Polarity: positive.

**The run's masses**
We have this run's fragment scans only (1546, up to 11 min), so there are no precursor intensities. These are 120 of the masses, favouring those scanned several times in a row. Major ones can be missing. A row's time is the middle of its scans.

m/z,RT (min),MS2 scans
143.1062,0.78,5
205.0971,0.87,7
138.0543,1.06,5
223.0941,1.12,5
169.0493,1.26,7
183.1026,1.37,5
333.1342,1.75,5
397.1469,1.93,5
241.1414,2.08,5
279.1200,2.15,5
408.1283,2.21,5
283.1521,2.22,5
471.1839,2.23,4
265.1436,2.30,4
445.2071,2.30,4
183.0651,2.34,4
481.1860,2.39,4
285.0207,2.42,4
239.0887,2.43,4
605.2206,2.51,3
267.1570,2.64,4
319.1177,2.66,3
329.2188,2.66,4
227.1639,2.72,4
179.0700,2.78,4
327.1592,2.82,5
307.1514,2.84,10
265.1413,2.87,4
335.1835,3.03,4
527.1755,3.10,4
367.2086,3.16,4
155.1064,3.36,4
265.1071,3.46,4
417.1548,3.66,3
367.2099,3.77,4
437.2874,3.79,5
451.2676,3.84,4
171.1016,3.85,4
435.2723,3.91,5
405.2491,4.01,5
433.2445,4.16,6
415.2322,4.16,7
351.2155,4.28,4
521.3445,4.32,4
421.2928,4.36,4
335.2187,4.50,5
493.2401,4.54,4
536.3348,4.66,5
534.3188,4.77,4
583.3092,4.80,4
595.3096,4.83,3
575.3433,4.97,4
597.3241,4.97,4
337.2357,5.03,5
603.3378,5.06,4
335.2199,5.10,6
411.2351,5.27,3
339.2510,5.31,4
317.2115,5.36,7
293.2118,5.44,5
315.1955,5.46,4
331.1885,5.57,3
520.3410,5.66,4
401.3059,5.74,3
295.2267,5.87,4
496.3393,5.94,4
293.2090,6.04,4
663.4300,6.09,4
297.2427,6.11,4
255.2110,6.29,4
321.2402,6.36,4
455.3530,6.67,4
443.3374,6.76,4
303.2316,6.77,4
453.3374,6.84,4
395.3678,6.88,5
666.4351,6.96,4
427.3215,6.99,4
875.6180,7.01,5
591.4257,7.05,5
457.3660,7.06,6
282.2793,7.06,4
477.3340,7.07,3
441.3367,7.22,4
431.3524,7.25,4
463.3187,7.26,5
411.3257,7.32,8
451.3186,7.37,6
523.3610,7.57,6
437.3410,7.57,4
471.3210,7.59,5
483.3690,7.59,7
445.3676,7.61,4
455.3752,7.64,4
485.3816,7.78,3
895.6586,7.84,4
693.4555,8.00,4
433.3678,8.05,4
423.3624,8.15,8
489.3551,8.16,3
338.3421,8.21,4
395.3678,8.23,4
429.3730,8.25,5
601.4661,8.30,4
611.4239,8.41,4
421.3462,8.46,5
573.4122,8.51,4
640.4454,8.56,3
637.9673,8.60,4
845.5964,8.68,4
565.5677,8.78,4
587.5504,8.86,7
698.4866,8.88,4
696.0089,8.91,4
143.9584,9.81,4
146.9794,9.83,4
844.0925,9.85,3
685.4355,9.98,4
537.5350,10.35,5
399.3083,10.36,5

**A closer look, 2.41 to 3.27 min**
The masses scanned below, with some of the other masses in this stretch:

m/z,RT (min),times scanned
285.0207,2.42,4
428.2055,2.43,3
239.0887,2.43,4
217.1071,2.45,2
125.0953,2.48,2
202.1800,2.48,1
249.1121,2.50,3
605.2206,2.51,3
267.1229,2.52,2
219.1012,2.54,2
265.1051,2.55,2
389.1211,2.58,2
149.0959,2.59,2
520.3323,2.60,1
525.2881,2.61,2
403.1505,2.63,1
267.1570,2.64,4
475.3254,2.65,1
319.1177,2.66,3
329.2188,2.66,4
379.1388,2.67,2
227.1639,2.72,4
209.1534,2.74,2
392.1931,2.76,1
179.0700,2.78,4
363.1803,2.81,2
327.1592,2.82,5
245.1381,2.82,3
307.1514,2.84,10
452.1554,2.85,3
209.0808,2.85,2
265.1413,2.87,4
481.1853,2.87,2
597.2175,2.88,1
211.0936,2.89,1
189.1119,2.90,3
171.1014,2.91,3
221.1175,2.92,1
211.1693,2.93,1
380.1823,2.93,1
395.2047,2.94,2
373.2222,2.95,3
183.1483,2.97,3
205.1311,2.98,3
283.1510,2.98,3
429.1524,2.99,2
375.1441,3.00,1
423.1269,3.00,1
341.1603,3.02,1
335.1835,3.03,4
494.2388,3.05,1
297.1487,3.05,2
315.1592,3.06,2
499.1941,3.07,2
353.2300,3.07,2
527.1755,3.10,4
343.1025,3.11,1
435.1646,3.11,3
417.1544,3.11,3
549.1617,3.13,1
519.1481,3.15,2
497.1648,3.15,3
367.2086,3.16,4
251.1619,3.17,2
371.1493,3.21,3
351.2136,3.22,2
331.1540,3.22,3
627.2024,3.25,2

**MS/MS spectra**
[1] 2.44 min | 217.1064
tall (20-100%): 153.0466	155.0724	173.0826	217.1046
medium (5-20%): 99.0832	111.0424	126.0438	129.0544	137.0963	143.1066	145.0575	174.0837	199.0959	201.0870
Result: Neutral losses: H2O to 199.0959, C2H2O3 to 143.1066, C3H9NO2 to 126.0438. Fragments with one fitting formula: 143.1066 C8H15O2+, 137.0963 C9H13O+, 129.0544 C6H9O3+.

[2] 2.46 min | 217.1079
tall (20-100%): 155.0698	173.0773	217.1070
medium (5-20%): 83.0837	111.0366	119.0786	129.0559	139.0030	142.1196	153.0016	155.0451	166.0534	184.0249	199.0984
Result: Composition C10H17O5+; not identified further. This scan alone may not settle the call.

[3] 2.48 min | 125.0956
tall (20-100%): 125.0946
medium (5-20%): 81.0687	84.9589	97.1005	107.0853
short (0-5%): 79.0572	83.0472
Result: Ion C8H13O+, likely [M+H]+ of C8H12O; structure open. This scan alone may not settle the call.
Structure candidates for C8H12O [M+H]+, most likely first: 3-propan-2-ylidenecyclopentan-1-one, CC(C)=C1CCC(=O)C1, p=0.04; 3,5-Dimethyl-2-cyclohexen-1-one, CC1=CC(=O)CC(C)C1, p=0.04; 2,4-dimethylcyclohex-2-en-1-one, CC1=CC(C)CCC1=O, p=0.03; 1-(5-methylcyclopenten-1-yl)ethanone, CC(=O)C1=CCCC1C, p=0.03; 2,3-Dimethyl-2-cyclohexen-1-one, CC1=C(C)C(=O)CCC1, p=0.03; something else, p=0.83
Assigned peaks: 97.1005 C7H13+; 107.0853 C8H11+; 125.0946 precursor

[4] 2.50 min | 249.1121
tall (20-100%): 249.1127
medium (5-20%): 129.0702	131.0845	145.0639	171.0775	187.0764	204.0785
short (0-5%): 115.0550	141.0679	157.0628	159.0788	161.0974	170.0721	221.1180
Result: Composition C14H17O4+; not identified further.

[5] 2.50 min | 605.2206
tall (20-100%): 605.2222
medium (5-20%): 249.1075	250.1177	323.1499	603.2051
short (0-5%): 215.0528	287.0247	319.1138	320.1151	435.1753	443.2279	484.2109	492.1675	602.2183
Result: Composition C28H38NaO13+; not identified further. This scan alone may not settle the call.

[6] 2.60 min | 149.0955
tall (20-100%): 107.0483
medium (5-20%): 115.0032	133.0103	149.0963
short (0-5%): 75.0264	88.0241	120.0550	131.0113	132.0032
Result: Ion C10H13O+, likely [M+H]+ of C10H12O; structure open. This scan alone may not settle the call.
Assigned peaks: 107.0483 C7H7O+; 149.0963 precursor

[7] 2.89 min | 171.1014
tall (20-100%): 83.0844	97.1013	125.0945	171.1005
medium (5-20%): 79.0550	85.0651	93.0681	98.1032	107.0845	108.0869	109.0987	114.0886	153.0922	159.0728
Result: Composition C9H15O3+; not identified further. This scan alone may not settle the call.

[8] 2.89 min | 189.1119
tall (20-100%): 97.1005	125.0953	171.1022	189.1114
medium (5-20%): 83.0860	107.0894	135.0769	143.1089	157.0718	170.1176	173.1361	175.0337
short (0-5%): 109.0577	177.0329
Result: C9H16O4, seen as [M+H]+. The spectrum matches Azelaic acid, O=C(O)CCCCCCCC(=O)O (MSI level 2).
Assigned peaks: 83.0860 C6H11+; 97.1005 C7H13+; 125.0953 C8H13O+; 171.1022 C9H15O3+; 189.1114 precursor

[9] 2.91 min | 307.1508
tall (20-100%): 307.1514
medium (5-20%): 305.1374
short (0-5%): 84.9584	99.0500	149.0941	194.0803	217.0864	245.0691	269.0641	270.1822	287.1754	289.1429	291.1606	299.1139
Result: Best ion formula, uncertain: C15H24NaO5+. This scan alone may not settle the call.

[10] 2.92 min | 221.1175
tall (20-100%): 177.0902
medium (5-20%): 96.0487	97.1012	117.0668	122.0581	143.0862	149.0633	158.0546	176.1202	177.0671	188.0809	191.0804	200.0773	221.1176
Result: Best ion formula, uncertain: C13H17O3+.
Assigned peaks: 97.1012 C7H13+; 143.0862 C11H11+; 176.1202 C12H16O+•; 177.0902 C11H13O2+; 221.1176 precursor

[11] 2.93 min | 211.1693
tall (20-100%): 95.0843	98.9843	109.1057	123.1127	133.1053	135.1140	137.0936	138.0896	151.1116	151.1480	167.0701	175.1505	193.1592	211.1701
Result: Composition C13H23O2+; not identified further. Possibly formed in the source.

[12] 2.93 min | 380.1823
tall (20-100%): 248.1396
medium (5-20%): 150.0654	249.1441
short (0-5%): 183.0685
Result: Likely CCCCCC(=O)Cc1cnc2ccn(C3OC(CO)C(O)C3O)c(=O)n12 (C18H25N3O6, [M+H]+). Class: Pyrimidine nucleosides.
Structure candidates for C18H25N3O6 [M+H]+, most likely first: CCCCCC(=O)Cc1cnc2ccn(C3OC(CO)C(O)C3O)c(=O)n12, p=0.75; something else, p=0.25
Assigned peaks: 150.0654 C7H8N3O+; 248.1396 C13H18N3O2+ from *n1ccc2ncc(CC(=O)CCCCC)n2c1=O

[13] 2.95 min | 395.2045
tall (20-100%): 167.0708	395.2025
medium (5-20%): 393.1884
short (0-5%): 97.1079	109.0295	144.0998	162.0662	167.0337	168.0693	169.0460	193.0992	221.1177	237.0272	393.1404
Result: Composition C19H32NaO7+; not identified further. Another ion of the same compound would help confirm this.

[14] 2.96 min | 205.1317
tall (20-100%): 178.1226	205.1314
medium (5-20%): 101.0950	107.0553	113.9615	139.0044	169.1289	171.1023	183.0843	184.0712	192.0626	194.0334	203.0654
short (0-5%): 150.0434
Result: Composition C10H18N2NaO+; not identified further. This scan alone may not settle the call.

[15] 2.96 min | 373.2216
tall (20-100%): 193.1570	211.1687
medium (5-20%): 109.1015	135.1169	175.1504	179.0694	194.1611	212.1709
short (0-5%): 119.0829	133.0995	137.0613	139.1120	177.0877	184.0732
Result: [M+H]+ of C19H32O7; a weak lead is CC1=C(CCC(C)OC2OC(CO)C(O)C(O)C2O)C(C)(C)CC(=O)C1 or something close to it. Class: Fatty Acyls.
Assigned peaks: 109.1015 C8H13+; 135.1169 C10H15+; 139.1120 C9H15O+; 179.0694 C10H11O3+; 211.1687 C13H23O2+

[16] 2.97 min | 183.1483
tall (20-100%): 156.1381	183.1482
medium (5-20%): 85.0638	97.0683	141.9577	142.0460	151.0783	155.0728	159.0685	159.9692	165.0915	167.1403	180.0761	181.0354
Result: Ion C10H19N2O+, likely [M+H]+ of C10H18N2O; structure open. This scan alone may not settle the call.
Assigned peaks: 85.0638 C5H9O+; 156.1381 C9H18NO+; 183.1482 precursor

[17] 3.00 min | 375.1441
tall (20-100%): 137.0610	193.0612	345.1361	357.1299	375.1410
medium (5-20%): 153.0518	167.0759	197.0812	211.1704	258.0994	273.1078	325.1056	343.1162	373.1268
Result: Ion C20H23O7+, likely [M+H]+ of C20H22O7; structure open.

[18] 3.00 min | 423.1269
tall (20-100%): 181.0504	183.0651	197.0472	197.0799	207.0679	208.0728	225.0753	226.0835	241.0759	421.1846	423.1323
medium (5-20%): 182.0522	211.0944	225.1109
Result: Best ion formula, uncertain: C20H23O10+. This scan alone may not settle the call.

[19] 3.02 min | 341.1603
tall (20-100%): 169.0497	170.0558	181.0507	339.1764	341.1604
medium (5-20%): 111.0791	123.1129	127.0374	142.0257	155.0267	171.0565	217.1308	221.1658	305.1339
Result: Best ion formula, uncertain: C17H25O7+. This scan alone may not settle the call.

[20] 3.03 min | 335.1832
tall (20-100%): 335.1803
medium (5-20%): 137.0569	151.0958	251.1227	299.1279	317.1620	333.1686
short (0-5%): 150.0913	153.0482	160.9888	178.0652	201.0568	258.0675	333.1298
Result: Fragments with one fitting formula: 150.0913 C9H12NO+.

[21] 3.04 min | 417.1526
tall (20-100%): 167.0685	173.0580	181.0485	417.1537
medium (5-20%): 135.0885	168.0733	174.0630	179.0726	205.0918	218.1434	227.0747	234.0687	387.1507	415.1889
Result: Best ion formula, uncertain: C22H25O8+. This scan alone may not settle the call.

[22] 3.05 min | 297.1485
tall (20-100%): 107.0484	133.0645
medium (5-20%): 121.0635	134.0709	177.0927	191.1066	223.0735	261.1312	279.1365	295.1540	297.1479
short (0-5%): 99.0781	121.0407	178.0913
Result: Ion C19H21O3+, likely [M+H]+ of C19H20O3; structure open. This scan alone may not settle the call.
Assigned peaks: 107.0484 C7H7O+; 133.0645 C9H9O+; 191.1066 C12H15O2+; 279.1365 C19H19O2+; 297.1479 precursor

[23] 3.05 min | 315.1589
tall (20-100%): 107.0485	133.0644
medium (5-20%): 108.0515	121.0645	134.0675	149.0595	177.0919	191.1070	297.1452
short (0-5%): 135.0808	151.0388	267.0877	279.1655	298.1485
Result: Level 3: C19H22O4 | [M+H]+ | Platyphyllonol or isomer | O=C(CCc1ccc(O)cc1)CC(O)CCc1ccc(O)cc1.
Assigned peaks: 107.0485 C7H7O+; 121.0645 C8H9O+; 133.0644 C9H9O+; 135.0808 C9H11O+

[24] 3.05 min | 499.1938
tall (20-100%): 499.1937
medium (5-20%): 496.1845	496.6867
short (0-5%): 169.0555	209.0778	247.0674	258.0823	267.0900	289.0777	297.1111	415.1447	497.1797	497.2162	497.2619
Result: Best ion formula, uncertain: C25H32NaO9+. This scan alone may not settle the call.

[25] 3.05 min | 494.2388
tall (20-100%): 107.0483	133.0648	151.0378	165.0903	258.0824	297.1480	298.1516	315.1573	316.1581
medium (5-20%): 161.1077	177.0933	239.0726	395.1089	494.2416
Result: Composition C25H36NO9+; not identified further.
Assigned peaks: 107.0483 C7H7O+; 133.0648 C9H9O+; 151.0378 C8H7O3+; 165.0903 C10H13O2+; 258.0824 C7H16NO9+; 297.1480 C19H21O3+; 315.1573 C19H23O4+; 494.2416 precursor

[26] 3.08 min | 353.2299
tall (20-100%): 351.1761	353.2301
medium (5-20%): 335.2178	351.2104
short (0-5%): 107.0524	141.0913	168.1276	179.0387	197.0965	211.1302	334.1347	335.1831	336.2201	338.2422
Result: Neutral losses: H2O to 335.2178. Fragments with one fitting formula: 141.0913 C8H13O2+.

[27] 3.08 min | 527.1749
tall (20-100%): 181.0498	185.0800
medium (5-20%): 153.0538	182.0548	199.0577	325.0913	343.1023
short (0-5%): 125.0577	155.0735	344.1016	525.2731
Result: [M+H]+ of C24H30O13; a weak lead is COc1cc(C(=O)OCC2OC(Oc3cc(OC)c(OC)c(OC)c3)C(O)C(O)C2O)cc(OC)c1O or something close to it.
Structure candidates for C24H30O13 [M+H]+, most likely first: COc1cc(C(=O)OCC2OC(Oc3cc(OC)c(OC)c(OC)c3)C(O)C(O)C2O)cc(OC)c1O, p=0.12; COc1cc(OC)c(OC2OC(COC(=O)c3cc(OC)c(O)c(OC)c3)C(O)C(O)C2O)c(OC)c1 (in silico), p=0.04; something else, p=0.84
Assigned peaks: 153.0538 C8H9O3+; 181.0498 C9H9O4+; 185.0800 C9H13O4+; 325.0913 C15H17O8+; 343.1023 C15H19O9+

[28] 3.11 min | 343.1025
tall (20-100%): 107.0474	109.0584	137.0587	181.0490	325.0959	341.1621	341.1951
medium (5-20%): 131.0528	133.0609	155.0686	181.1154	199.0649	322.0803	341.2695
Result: Best ion formula, uncertain: C15H19O9+. Some main peaks are unassigned, so the spectrum may be mixed.

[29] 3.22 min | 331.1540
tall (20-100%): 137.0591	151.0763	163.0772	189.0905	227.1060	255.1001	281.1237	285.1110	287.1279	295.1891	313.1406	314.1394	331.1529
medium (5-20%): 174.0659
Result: Ion C19H23O5+, likely [M+H]+ of C19H22O5; structure open.

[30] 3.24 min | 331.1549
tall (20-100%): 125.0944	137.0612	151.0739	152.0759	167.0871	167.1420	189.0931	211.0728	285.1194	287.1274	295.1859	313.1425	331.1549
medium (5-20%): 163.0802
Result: Composition C19H23O5+; not identified further. This scan alone may not settle the call.

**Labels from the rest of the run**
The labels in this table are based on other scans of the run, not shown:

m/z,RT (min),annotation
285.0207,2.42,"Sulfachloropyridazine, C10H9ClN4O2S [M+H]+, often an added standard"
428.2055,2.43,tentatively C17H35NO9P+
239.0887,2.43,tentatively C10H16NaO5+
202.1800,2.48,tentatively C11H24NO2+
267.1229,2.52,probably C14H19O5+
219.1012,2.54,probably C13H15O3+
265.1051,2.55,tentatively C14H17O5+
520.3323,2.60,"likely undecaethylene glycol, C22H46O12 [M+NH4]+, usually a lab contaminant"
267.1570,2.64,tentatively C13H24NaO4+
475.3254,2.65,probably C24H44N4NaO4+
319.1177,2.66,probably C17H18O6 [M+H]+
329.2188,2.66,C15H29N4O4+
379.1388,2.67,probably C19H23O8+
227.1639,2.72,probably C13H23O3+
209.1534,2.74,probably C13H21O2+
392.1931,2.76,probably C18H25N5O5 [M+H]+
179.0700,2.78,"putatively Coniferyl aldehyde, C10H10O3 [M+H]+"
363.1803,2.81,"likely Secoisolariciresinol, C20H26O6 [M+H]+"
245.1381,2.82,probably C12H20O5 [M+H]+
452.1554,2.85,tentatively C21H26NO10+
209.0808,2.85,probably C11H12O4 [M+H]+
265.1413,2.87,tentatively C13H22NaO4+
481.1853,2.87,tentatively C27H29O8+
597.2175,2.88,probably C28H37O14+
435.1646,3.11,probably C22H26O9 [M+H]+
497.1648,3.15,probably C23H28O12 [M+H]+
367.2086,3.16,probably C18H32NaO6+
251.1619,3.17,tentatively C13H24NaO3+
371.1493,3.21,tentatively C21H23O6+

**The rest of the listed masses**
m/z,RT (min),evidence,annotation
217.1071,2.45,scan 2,probably C10H17O5+
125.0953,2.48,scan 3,probably C8H12O [M+H]+
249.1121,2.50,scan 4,probably C14H17O4+
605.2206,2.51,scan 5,probably C28H38NaO13+
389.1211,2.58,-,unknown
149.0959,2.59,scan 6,probably C10H12O [M+H]+
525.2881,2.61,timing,"probably [M+Na]+ of the molecule that gives 520.3323 (likely undecaethylene glycol), usually a lab contaminant"
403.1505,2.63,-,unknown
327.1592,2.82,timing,probably [M+H-2H2O]+ of the molecule that gives 363.1803 (likely Secoisolariciresinol)
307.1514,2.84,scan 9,tentatively C15H24NaO5+
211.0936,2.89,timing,probably [M+Na]+ of the molecule that gives 189.1119 (putatively Azelaic acid)
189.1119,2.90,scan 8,"putatively Azelaic acid, C9H16O4 [M+H]+"
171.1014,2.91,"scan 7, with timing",probably [M+H-H2O]+ of the molecule that gives 189.1119 (putatively Azelaic acid)
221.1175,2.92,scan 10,tentatively C13H17O3+
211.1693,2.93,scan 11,probably C13H23O2+
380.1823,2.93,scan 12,"likely CCCCCC(=O)Cc1cnc2ccn(C3OC(CO)C(O)C3O)c(=O)n12, C18H25N3O6 [M+H]+"
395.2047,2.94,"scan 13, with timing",probably [M+Na]+ of the molecule that gives 373.2222 (C19H32O7)
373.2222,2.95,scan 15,"tentatively CC1=C(CCC(C)OC2OC(CO)C(O)C(O)C2O)C(C)(C)CC(=O)C1 or an isomer, C19H32O7 [M+H]+"
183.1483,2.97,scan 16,probably C10H18N2O [M+H]+
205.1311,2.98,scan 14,probably C10H18N2NaO+
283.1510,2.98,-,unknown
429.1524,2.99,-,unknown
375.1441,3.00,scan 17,probably C20H22O7 [M+H]+
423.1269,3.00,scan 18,tentatively C20H23O10+
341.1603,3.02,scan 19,tentatively C17H25O7+
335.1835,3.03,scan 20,unknown
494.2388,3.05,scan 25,C25H36NO9+
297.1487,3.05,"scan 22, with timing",probably [M+H-H2O]+ of the molecule that gives 315.1592 (tentatively Platyphyllonol or an isomer)
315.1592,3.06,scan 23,"tentatively Platyphyllonol or an isomer, C19H22O4 [M+H]+"
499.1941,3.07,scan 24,tentatively C25H32NaO9+
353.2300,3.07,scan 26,unknown
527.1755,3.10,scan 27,"tentatively COc1cc(C(=O)OCC2OC(Oc3cc(OC)c(OC)c(OC)c3)C(O)C(O)C2O)cc(OC)c1O or an isomer, C24H30O13 [M+H]+"
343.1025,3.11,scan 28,tentatively C15H19O9+ (the spectrum may be mixed)
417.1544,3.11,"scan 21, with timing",probably [M+H-H2O]+ of the molecule that gives 435.1646 (C22H26O9)
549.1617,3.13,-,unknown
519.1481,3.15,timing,probably [M+Na]+ of the molecule that gives 497.1648 (C23H28O12)
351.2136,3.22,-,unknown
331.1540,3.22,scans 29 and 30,probably C19H22O5 [M+H]+
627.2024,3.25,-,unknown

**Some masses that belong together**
- At 2.60 min, 2 masses probably come from one molecule, likely undecaethylene glycol (C22H46O12), usually a lab contaminant: 520.3323 [M+NH4]+ and 525.2881 [M+Na]+.
- At 2.81 min, 2 masses probably come from one molecule, likely Secoisolariciresinol (C20H26O6): 363.1803 [M+H]+ and 327.1592 [M+H-2H2O]+.
- At 2.90 min, 3 masses probably come from one molecule, putatively Azelaic acid (C9H16O4): 189.1119 [M+H]+, 211.0936 [M+Na]+ and 171.1014 [M+H-H2O]+.
- At 2.95 min, 2 masses probably come from one molecule, tentatively CC1=C(CCC(C)OC2OC(CO)C(O)C(O)C2O)C(C)(C)CC(=O)C1 or an isomer (C19H32O7): 373.2222 [M+H]+ and 395.2047 [M+Na]+.
- At 3.06 min, 2 masses probably come from one molecule, tentatively Platyphyllonol or an isomer (C19H22O4): 315.1592 [M+H]+ and 297.1487 [M+H-H2O]+.
- At 3.11 min, 2 masses probably come from one molecule, C22H26O9: 435.1646 [M+H]+ and 417.1544 [M+H-H2O]+.
- At 3.15 min, 2 masses probably come from one molecule, C23H28O12: 497.1648 [M+H]+ and 519.1481 [M+Na]+.